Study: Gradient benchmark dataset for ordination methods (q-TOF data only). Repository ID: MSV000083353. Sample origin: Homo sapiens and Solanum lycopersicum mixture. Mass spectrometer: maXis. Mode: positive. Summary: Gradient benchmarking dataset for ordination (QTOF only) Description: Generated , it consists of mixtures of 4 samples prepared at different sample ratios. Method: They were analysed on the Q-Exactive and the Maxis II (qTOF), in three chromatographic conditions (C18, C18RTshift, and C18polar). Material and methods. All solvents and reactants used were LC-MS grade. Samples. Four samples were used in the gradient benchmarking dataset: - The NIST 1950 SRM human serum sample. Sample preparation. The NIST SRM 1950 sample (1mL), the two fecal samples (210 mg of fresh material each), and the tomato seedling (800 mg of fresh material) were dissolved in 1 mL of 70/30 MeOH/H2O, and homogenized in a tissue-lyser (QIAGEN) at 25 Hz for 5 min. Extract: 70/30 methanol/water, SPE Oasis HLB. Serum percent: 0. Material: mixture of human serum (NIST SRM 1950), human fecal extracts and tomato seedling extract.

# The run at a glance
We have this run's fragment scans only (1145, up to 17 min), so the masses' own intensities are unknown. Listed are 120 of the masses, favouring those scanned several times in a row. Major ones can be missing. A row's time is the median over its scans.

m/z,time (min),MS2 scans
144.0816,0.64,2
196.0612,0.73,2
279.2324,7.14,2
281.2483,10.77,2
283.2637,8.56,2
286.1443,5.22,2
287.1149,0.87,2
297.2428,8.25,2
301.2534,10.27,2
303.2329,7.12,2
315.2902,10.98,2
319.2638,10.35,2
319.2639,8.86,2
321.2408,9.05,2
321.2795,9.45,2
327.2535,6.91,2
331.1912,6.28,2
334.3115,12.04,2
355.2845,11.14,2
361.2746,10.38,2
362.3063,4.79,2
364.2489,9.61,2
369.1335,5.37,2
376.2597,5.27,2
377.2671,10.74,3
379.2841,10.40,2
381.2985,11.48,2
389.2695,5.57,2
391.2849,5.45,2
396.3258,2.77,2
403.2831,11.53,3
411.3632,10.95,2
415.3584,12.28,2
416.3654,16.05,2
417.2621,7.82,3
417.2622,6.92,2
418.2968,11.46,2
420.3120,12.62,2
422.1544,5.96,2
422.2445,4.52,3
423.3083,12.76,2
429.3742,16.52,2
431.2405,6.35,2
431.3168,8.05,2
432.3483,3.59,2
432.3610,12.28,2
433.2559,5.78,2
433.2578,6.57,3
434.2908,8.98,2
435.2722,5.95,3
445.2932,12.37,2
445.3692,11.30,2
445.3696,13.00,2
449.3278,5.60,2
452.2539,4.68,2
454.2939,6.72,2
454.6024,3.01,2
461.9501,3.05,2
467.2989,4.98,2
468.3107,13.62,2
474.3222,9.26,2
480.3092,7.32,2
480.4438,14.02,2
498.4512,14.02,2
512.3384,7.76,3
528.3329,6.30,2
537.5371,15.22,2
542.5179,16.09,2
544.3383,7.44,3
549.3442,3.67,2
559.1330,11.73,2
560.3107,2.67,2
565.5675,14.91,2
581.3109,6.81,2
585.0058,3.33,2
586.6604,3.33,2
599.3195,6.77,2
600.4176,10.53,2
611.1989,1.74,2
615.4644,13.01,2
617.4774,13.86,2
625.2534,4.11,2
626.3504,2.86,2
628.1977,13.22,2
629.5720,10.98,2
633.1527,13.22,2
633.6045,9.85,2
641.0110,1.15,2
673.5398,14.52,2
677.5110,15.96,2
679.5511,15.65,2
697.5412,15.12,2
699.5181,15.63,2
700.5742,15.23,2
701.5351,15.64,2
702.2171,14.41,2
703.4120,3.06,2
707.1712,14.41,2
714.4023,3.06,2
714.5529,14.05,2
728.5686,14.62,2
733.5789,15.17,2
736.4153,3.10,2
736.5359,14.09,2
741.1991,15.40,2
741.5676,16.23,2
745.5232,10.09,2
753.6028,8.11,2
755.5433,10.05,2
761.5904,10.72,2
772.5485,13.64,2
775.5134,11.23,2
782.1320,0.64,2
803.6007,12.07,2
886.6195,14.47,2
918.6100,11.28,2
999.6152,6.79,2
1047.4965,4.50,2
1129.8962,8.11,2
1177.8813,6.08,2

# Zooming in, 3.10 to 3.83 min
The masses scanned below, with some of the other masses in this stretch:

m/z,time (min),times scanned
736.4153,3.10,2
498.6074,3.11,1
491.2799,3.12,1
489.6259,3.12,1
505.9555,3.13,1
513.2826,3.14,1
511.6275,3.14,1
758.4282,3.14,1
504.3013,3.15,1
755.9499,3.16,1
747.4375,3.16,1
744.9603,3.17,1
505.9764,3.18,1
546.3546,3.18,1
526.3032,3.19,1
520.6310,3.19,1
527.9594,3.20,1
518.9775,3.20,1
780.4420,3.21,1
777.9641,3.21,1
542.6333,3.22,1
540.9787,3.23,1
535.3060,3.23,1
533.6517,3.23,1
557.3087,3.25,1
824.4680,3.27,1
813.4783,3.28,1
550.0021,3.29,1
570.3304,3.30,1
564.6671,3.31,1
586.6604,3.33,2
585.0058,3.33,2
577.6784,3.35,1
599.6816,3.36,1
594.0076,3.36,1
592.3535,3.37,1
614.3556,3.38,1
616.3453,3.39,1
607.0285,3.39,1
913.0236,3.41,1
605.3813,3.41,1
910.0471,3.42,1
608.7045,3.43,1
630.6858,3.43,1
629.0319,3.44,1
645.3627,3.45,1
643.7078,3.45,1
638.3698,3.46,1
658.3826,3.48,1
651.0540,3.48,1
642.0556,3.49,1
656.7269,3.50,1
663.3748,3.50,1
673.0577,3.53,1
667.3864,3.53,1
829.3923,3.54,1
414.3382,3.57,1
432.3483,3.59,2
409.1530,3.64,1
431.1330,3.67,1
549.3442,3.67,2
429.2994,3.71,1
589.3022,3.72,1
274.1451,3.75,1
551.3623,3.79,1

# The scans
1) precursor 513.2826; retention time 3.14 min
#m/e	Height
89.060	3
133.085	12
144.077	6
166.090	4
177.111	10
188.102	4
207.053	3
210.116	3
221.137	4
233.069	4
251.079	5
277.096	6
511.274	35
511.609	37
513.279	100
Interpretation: Low-mass fragments fit 144.077 C5H10N3O2+, 89.060 C4H9O2+.

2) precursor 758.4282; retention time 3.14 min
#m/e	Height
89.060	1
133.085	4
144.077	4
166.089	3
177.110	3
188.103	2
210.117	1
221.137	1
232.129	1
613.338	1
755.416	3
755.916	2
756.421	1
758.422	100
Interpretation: Low-mass fragments fit 144.077 C5H10N3O2+, 89.060 C4H9O2+. Commonly read as 89.060 (polyethylene glycol unit), though other structures fit.

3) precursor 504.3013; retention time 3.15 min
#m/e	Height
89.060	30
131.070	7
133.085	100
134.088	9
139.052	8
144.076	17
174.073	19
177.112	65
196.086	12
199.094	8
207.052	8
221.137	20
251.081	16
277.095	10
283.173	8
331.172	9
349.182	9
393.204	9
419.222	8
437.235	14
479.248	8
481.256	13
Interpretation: C21H46NO12+; most likely C21H42O12 as [M+NH4]+. No structure assigned. This scan alone may not settle the call. (p = 0.72).
Chance of each structure for C21H42O12 [M+NH4]+:
- COC(=O)COCCOCCOCCOCCOCCOCCOCCOCCOCCO (23%)
- O=C(O)CCOCCOCCOCCOCCOCCOCCOCCOCCOCCO (19%)
- none of these (58%)
Peak formulas, by exact mass:
- 89.060 = C4H9O2+
- 131.070 = C6H11O3+
- 133.085 = C6H13O3+
- 177.112 = C8H17O4+

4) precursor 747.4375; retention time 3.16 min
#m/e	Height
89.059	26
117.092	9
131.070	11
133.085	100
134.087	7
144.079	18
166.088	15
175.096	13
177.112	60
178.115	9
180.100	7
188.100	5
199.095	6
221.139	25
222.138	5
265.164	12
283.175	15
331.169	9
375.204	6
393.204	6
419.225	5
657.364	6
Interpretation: Low-mass fragments fit 131.070 C6H11O3+, 89.059 C4H9O2+. Commonly read as 89.059 (polyethylene glycol unit), though other structures fit.

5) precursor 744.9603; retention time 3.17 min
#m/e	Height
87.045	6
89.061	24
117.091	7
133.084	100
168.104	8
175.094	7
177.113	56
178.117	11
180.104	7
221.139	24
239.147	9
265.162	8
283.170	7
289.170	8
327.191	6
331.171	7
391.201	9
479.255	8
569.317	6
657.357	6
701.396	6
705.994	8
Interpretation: Low-mass fragments fit 117.091 C6H13O2+, 87.045 C4H7O2+.

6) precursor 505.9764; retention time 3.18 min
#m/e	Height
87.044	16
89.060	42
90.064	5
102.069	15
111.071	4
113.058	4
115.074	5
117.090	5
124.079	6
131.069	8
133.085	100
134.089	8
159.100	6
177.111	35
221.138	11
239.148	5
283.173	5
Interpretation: Low-mass fragments fit 89.060 C4H9O2+, 87.044 C4H7O2+. Commonly read as 89.060 (polyethylene glycol unit), though other structures fit.

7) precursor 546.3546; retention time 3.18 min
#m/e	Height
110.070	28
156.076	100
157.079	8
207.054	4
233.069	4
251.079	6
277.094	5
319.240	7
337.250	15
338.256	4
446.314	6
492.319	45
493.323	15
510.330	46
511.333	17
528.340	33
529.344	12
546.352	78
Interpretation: [M+H]+ of C30H47N3O6; probably His-CA, CC(CCC(=O)NC(Cc1cnc[nH]1)C(=O)O)C1CCC2C3C(O)CC4CC(O)CCC4(C)C3CC(O)C12C or a near isomer. (p = 0.85). Class: Steroids and steroid derivatives. This scan alone may not settle the call.
Chance of each structure for C30H47N3O6 [M+H]+:
- His-CA, CC(CCC(=O)NC(Cc1cnc[nH]1)C(=O)O)C1CCC2C3C(O)CC4CC(O)CCC4(C)C3CC(O)C12C (24%)
- CC(CCC(=O)c1ncc(CC(N)C(=O)O)[nH]1)C1CCC2C3C(O)CC4CC(O)CCC4(C)C3CC(O)C12C (5%)
- none of these (71%)
Peak formulas, by exact mass:
- 110.070 = C5H8N3+
- 156.076 = C6H10N3O2+
- 207.054 = C13H7N2O+
- 337.250 = C22H31N3+•
- 492.319 = C27H44N2O6+•
- 546.352 = C30H48N3O6+ precursor

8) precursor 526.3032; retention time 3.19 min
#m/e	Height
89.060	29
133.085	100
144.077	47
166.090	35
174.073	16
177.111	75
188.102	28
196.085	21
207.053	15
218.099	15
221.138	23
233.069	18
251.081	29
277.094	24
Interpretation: Low-mass fragments fit 144.077 C5H10N3O2+, 89.060 C4H9O2+. Commonly read as 89.060 (polyethylene glycol unit), though other structures fit.

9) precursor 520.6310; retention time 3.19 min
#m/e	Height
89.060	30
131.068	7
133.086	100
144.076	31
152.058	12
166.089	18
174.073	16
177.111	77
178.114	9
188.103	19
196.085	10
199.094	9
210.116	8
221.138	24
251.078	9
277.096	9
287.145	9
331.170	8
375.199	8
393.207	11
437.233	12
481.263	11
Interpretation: Low-mass fragments fit 144.076 C5H10N3O2+, 89.060 C4H9O2+. Commonly read as 89.060 (polyethylene glycol unit), though other structures fit.

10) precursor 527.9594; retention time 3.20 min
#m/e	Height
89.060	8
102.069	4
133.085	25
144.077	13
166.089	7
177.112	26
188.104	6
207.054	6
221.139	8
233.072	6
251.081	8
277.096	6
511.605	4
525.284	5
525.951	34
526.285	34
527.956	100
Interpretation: Low-mass fragments fit 144.077 C5H10N3O2+, 89.060 C4H9O2+. Commonly read as 89.060 (polyethylene glycol unit), though other structures fit.

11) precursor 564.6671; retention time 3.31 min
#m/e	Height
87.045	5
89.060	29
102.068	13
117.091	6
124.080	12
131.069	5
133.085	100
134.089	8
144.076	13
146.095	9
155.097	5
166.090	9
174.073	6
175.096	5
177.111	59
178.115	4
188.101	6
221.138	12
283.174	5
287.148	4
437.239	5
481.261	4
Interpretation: Low-mass fragments fit 144.076 C5H10N3O2+, 117.091 C6H13O2+, 89.060 C4H9O2+. Commonly read as 89.060 (polyethylene glycol unit), though other structures fit.

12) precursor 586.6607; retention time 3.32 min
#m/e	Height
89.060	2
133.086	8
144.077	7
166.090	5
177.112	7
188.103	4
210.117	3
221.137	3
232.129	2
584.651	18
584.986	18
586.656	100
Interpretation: Low-mass fragments fit 144.077 C5H10N3O2+, 89.060 C4H9O2+.

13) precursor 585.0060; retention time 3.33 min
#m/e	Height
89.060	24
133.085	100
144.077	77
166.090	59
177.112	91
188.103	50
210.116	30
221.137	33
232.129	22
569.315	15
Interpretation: Low-mass fragments fit 144.077 C5H10N3O2+, 89.060 C4H9O2+. Commonly read as 89.060 (polyethylene glycol unit), though other structures fit.

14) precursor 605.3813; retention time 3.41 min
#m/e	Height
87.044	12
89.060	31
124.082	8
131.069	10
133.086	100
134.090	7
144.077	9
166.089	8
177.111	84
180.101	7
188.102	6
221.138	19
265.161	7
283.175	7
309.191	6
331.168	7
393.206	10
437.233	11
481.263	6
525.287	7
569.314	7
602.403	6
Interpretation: Low-mass fragments fit 144.077 C5H10N3O2+, 133.086 C6H13O3+, 89.060 C4H9O2+, 87.044 C4H7O2+. Commonly read as 133.086 (polyethylene glycol unit), 89.060 (polyethylene glycol unit), though other structures fit.

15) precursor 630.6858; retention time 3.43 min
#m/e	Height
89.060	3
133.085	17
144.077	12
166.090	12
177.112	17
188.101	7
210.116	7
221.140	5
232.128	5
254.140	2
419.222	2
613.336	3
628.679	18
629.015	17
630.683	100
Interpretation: Low-mass fragments fit 144.077 C5H10N3O2+, 89.060 C4H9O2+. Commonly read as 89.060 (polyethylene glycol unit), though other structures fit.

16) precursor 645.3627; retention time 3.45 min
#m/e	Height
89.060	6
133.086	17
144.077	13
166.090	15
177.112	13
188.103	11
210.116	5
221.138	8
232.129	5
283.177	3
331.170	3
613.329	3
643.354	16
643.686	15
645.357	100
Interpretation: Low-mass fragments fit 144.077 C5H10N3O2+, 133.086 C6H13O3+, 89.060 C4H9O2+. Commonly read as 133.086 (polyethylene glycol unit), 89.060 (polyethylene glycol unit), though other structures fit.

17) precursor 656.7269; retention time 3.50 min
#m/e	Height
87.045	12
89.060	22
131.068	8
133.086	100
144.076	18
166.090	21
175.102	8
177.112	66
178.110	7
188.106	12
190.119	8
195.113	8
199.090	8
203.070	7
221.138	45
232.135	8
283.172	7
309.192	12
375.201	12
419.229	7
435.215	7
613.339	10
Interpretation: Low-mass fragments fit 133.086 C6H13O3+, 89.060 C4H9O2+, 87.045 C4H7O2+. Commonly read as 133.086 (polyethylene glycol unit), 89.060 (polyethylene glycol unit), though other structures fit.

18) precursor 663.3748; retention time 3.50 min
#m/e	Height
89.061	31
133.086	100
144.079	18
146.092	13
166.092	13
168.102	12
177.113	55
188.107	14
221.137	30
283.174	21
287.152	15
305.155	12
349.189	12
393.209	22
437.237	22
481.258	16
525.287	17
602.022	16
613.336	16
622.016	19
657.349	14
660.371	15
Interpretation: Low-mass fragments fit 146.092 C5H12N3O2+, 133.086 C6H13O3+. Commonly read as 133.086 (polyethylene glycol unit), though other structures fit.

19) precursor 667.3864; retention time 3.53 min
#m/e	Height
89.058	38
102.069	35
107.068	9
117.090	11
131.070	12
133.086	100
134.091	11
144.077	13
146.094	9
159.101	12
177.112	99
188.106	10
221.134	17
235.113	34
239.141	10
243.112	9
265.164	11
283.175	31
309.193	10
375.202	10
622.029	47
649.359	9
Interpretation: Low-mass fragments fit 144.077 C5H10N3O2+, 133.086 C6H13O3+. Commonly read as 133.086 (polyethylene glycol unit), though other structures fit.

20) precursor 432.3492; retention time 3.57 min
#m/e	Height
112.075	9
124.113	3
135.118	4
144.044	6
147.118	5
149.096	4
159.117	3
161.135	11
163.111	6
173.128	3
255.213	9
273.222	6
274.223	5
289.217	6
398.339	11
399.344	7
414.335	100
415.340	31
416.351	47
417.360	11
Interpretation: Ion formula C27H46NO3+; adduct and structure open.

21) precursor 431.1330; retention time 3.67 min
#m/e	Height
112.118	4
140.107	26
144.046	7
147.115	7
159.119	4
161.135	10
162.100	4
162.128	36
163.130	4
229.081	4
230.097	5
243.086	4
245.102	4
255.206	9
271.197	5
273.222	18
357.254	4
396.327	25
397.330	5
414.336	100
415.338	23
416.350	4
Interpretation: Ion formula probably C20H25ClN2NaO5+. Another ion of the same compound would help confirm this. Much of the strong signal is not assigned to this ion.

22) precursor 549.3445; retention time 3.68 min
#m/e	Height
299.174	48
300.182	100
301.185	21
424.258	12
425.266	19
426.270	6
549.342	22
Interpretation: Ion formula C32H45N4O4+; adduct and structure open. This scan alone may not settle the call.

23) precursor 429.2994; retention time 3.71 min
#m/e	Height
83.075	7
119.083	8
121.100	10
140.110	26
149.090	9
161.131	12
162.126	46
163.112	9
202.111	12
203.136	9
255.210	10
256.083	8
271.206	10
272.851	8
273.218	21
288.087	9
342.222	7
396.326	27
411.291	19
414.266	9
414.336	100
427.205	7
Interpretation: Low-mass fragments fit 163.112 C11H15O+.

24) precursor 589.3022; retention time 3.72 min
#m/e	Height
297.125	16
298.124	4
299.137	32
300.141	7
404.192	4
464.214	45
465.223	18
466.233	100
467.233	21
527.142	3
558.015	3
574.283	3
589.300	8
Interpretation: C33H41N4O6+; most likely C33H40N4O6 as [M+H]+. No structure assigned. (p = 0.74).
Peak formulas, by exact mass:
- 297.125 = C17H17N2O3+
- 299.137 = C14H21NO6+•
- 466.233 = C26H32N3O5+ (loss of C7H9NO)
- 467.233 = C30H31N2O3+ (loss of C3H10N2O3)
- 589.300 = C33H41N4O6+ precursor

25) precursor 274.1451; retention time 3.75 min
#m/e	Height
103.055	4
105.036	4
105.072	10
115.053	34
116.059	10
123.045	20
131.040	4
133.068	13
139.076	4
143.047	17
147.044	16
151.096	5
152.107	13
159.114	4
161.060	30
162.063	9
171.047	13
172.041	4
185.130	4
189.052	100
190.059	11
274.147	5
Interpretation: Ion formula probably C16H20NO3+. This scan alone may not settle the call. Much of the strong signal is not assigned to this ion.

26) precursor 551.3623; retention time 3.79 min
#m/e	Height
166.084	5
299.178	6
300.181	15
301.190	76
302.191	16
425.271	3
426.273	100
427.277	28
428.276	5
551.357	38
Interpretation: Ion formula probably C32H47N4O4+.

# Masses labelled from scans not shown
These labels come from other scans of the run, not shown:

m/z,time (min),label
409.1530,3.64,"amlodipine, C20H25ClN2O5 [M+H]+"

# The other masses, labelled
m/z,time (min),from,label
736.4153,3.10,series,"likely a PEG-type polymer or detergent, one of a series 44.026 Da apart in neutral mass"
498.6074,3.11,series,"likely a PEG-type polymer or detergent, one of a series 44.026 Da apart in neutral mass"
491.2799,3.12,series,"likely a PEG-type polymer or detergent, one of a series 44.026 Da apart in neutral mass"
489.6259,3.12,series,"likely a PEG-type polymer or detergent, one of a series 44.026 Da apart in neutral mass"
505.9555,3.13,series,"likely a PEG-type polymer or detergent, one of a series 44.026 Da apart in neutral mass"
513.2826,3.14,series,"likely a PEG-type polymer or detergent, one of a series 44.026 Da apart in neutral mass"
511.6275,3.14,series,"likely a PEG-type polymer or detergent, one of a series 44.026 Da apart in neutral mass"
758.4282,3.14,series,"likely a PEG-type polymer or detergent, one of a series 44.026 Da apart in neutral mass"
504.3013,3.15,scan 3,"probably C21H42O12 [M+NH4]+, in a PEG-type series, so probably a contaminant"
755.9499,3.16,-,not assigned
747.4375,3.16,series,"likely a PEG-type polymer or detergent, one of a series 44.026 Da apart in neutral mass"
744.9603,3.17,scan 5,not assigned
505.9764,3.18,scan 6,not assigned
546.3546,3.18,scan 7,"likely His-CA or an isomer, C30H47N3O6 [M+H]+"
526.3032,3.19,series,"likely a PEG-type polymer or detergent, one of a series 44.026 Da apart in neutral mass"
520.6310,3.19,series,"likely a PEG-type polymer or detergent, one of a series 44.026 Da apart in neutral mass"
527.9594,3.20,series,"likely a PEG-type polymer or detergent, one of a series 44.026 Da apart in neutral mass"
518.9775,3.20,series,"likely a PEG-type polymer or detergent, one of a series 44.026 Da apart in neutral mass"
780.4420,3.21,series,"likely a PEG-type polymer or detergent, one of a series 44.026 Da apart in neutral mass"
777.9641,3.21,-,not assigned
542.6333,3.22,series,"likely a PEG-type polymer or detergent, one of a series 44.026 Da apart in neutral mass"
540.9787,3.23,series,"likely a PEG-type polymer or detergent, one of a series 44.026 Da apart in neutral mass"
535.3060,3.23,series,"likely a PEG-type polymer or detergent, one of a series 44.026 Da apart in neutral mass"
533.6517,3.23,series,"likely a PEG-type polymer or detergent, one of a series 44.026 Da apart in neutral mass"
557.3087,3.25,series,"likely a PEG-type polymer or detergent, one of a series 44.026 Da apart in neutral mass"
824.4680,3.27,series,"likely a PEG-type polymer or detergent, one of a series 44.026 Da apart in neutral mass"
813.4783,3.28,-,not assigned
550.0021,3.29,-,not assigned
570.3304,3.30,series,"likely a PEG-type polymer or detergent, one of a series 44.026 Da apart in neutral mass"
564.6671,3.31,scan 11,not assigned
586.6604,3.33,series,"likely a PEG-type polymer or detergent, one of a series 44.026 Da apart in neutral mass"
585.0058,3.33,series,"likely a PEG-type polymer or detergent, one of a series 44.026 Da apart in neutral mass"
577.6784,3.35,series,"likely a PEG-type polymer or detergent, one of a series 44.026 Da apart in neutral mass"
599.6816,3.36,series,"likely a PEG-type polymer or detergent, one of a series 44.026 Da apart in neutral mass"
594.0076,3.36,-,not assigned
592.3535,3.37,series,"likely a PEG-type polymer or detergent, one of a series 44.026 Da apart in neutral mass"
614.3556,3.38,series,"likely a PEG-type polymer or detergent, one of a series 44.026 Da apart in neutral mass"
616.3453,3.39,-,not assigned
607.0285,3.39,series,"likely a PEG-type polymer or detergent, one of a series 44.026 Da apart in neutral mass"
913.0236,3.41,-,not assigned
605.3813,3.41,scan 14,not assigned
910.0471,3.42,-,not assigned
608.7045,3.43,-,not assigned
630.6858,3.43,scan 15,not assigned
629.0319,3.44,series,"likely a PEG-type polymer or detergent, one of a series 44.026 Da apart in neutral mass"
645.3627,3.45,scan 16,not assigned
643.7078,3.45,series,"likely a PEG-type polymer or detergent, one of a series 44.026 Da apart in neutral mass"
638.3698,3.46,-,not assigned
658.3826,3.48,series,"likely a PEG-type polymer or detergent, one of a series 44.026 Da apart in neutral mass"
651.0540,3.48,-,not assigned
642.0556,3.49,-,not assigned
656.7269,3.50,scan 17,not assigned
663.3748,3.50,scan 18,not assigned
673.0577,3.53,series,"likely a PEG-type polymer or detergent, one of a series 44.026 Da apart in neutral mass"
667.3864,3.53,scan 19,not assigned
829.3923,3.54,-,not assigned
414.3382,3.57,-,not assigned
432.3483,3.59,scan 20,probably C27H46NO3+
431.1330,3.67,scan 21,tentatively C20H25ClN2NaO5+ (the spectrum may be mixed)
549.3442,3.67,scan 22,probably C32H45N4O4+
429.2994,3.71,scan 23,not assigned
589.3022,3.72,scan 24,probably C33H40N4O6 [M+H]+
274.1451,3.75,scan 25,tentatively C16H20NO3+ (the spectrum may be mixed)
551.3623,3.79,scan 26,tentatively C32H47N4O4+